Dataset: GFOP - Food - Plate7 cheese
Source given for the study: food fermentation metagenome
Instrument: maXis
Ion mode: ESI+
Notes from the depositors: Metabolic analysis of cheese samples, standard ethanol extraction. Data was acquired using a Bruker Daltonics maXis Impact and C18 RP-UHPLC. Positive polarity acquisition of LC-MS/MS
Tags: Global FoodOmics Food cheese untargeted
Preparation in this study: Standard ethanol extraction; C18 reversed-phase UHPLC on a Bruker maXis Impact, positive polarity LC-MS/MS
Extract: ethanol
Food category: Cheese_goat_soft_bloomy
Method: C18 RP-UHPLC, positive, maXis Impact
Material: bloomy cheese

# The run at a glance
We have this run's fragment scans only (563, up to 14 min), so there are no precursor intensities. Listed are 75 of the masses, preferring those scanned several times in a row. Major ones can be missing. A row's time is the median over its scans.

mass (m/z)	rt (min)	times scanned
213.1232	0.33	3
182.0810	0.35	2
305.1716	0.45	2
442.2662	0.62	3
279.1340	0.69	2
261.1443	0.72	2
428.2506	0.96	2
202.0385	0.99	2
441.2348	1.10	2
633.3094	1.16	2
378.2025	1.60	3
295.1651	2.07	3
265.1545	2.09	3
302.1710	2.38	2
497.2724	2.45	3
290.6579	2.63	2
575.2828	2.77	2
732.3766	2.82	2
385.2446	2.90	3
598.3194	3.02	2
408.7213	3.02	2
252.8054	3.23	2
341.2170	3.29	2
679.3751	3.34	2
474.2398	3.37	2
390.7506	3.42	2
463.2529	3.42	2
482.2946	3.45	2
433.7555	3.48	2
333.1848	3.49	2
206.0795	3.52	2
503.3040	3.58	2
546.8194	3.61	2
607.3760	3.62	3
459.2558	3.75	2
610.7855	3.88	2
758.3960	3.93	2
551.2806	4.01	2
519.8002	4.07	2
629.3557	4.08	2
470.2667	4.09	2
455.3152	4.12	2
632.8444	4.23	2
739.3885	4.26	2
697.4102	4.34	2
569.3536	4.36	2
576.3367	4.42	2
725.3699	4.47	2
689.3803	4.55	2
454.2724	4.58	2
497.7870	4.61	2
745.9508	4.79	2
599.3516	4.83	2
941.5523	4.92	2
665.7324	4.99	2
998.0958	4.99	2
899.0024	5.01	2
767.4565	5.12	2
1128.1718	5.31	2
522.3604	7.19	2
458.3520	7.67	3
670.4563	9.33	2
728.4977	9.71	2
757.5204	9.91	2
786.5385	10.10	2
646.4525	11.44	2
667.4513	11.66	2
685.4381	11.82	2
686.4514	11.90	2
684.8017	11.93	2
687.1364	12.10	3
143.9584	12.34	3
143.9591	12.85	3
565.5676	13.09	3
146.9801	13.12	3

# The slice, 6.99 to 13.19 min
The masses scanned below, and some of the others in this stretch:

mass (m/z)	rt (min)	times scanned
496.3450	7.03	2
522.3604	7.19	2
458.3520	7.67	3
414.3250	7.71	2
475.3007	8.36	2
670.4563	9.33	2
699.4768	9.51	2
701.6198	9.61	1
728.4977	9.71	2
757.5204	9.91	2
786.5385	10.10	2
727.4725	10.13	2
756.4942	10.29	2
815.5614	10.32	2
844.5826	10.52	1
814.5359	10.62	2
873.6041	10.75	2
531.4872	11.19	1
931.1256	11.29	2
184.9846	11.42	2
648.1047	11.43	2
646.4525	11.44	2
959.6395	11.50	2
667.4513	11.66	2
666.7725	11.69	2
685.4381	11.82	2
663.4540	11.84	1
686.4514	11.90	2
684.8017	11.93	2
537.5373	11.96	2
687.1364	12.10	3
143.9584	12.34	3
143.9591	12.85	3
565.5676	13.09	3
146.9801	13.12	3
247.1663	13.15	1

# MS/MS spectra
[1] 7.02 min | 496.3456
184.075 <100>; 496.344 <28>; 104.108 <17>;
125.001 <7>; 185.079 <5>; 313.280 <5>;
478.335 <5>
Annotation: Formula candidates: C28H50NO4S+ 0.53. If right, neutral C28H49NO4S, [M+H]+.

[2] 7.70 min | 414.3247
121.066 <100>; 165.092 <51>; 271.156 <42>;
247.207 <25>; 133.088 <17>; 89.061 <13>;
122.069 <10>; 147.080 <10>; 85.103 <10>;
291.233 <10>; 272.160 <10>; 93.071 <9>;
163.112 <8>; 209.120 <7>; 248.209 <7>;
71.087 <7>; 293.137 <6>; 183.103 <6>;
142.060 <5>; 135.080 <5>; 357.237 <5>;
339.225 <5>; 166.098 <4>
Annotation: Fragments with one fitting formula: 163.112 C11H15O+, 147.080 C10H11O+.

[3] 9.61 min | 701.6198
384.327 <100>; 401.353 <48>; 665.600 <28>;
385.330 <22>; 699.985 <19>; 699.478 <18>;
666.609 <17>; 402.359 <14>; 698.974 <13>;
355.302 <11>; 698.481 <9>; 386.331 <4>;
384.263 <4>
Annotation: Neutral losses: 2 H2O to 665.600. Assigned product ions: 665.600 C44H77N2O2+, 401.353 C26H45N2O+, 384.327 C26H42NO+. Tentative composition C44H81N2O4+. Confidence 0.67. Class: Fatty Acyls.
Chance of each structure for C44H80N2O4 [M+H]+: 0.28 CCCCCCC(O)CCCCCCCCCCC(=O)NCc1cccc(CNC(=O)CCCCCCCCCCC(O)CCCCCC)c1; 0.17 CCCCCCC(O)CCCCCCCCCCC(=O)NCc1ccc(CNC(=O)CCCCCCCCCCC(O)CCCCCC)cc1; 0.03 CCCCCCCC(O)CCCCCCCCCC(=O)NCc1cccc(CNC(=O)CCCCCCCCCC(O)CCCCCCC)c1; 0.52 other

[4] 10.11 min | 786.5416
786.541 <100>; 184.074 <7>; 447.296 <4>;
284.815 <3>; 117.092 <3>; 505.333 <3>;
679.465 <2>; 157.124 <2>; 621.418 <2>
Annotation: Tentative composition C46H77NO7P+. This scan alone may not settle the call. Confidence 0.72.

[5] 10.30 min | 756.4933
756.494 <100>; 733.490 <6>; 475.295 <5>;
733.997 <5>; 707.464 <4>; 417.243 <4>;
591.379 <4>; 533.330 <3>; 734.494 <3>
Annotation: Tentative composition C44H71NO7P+. This scan alone may not settle the call.

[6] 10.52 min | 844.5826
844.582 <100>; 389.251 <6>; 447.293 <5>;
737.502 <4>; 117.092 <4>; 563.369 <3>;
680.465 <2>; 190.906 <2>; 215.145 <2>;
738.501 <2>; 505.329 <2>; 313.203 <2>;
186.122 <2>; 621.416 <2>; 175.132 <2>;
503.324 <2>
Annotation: Tentative composition C47H84NNaO8P+. This scan alone may not settle the call.

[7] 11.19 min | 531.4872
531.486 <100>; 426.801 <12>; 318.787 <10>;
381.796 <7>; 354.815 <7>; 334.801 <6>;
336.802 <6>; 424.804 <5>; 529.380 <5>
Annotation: Tentative composition C32H64N2NaO2+. This ion alone may not settle the call.

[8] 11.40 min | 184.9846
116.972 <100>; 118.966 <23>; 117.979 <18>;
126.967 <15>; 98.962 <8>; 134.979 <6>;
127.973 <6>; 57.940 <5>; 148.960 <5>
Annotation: Reads as inorganic or metal-containing ion. Confidence 0.80.

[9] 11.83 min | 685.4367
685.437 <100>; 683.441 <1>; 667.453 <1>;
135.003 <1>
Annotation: Tentative composition C42H63NaO4P+. This ion alone may not settle the call.

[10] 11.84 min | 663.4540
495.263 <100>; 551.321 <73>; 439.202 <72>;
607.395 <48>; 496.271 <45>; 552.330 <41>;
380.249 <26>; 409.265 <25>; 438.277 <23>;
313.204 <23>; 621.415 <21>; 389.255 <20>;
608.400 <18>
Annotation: [M+H]+ of C42H63O4P, probably Tris(2,4-di-tert-butylphenyl)phosphate, CC(C)(C)c1ccc(OP(=O)(Oc2ccc(C(C)(C)C)cc2C(C)(C)C)Oc2ccc(C(C)(C)C)cc2C(C)(C)C)c(C(C)(C)C)c1.

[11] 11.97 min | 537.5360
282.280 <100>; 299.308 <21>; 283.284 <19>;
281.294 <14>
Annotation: Tentatively N-[2-(hexadecanoylamino)ethyl]hexadecanamide, CCCCCCCCCCCCCCCC(=O)NCCNC(=O)CCCCCCCCCCCCCCC or a related isomer (C34H68N2O2, [M+H]+). This scan alone may not settle the call. Confidence 0.59.

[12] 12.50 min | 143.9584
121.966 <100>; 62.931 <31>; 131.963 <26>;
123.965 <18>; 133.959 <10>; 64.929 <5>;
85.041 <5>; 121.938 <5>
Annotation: Reads as inorganic or metal-containing ion. Confidence 0.80.

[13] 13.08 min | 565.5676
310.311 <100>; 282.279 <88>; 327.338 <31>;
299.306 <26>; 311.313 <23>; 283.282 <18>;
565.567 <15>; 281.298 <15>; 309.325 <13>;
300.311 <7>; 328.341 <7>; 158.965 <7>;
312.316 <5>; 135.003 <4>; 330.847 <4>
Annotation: Peaks explained: 327.338 C20H43N2O+, 310.311 C20H40NO+, 282.279 C18H36NO+. Tentatively N-[2-(hexadecanoylamino)ethyl]octadecanamide, CCCCCCCCCCCCCCCCCC(=O)NCCNC(=O)CCCCCCCCCCCCCCC or a related isomer (C36H72N2O2, [M+H]+). Confidence 0.58.

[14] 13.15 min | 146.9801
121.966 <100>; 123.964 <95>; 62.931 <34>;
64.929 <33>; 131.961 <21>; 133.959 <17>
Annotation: Reads as inorganic or metal-containing ion. Confidence 0.80.

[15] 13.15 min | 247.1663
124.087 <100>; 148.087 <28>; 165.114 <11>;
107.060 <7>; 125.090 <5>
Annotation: Tentative composition C12H19N6+. Confidence 0.74.

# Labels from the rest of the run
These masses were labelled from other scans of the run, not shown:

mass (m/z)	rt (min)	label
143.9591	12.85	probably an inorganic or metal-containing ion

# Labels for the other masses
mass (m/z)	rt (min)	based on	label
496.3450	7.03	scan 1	unknown
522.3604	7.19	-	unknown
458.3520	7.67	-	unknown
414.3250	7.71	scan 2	unknown
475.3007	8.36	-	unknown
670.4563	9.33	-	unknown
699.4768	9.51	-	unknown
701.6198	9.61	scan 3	tentatively C44H81N2O4+
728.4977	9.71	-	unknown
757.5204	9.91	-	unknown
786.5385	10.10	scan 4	tentatively C46H77NO7P+
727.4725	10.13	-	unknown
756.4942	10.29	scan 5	tentatively C44H71NO7P+
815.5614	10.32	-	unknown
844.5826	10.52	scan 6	tentatively C47H84NNaO8P+
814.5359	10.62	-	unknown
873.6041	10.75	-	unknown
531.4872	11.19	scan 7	tentatively C32H64N2NaO2+
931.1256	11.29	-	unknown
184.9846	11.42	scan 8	probably an inorganic or metal-containing ion
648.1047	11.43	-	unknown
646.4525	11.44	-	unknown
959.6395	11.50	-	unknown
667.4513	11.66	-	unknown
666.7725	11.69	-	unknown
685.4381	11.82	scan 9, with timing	probably [M+Na]+ of the molecule that gives 663.4540 (likely Tris(2,4-di-tert-butylphenyl)phosphate), usually a lab contaminant
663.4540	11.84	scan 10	likely Tris(2,4-di-tert-butylphenyl)phosphate, C42H63O4P [M+H]+, usually a lab contaminant
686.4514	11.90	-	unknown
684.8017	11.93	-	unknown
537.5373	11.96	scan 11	tentatively N-[2-(hexadecanoylamino)ethyl]hexadecanamide or an isomer, C34H68N2O2 [M+H]+, usually a lab contaminant
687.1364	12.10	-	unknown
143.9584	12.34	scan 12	probably an inorganic or metal-containing ion
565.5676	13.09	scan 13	tentatively N-[2-(hexadecanoylamino)ethyl]octadecanamide or an isomer, C36H72N2O2 [M+H]+, usually a lab contaminant
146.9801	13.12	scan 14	probably an inorganic or metal-containing ion
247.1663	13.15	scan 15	tentatively C12H19N6+

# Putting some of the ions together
- At 11.84 min, 2 masses probably come from one molecule, likely Tris(2,4-di-tert-butylphenyl)phosphate (C42H63O4P), usually a lab contaminant: 663.4540 [M+H]+ and 685.4381 [M+Na]+.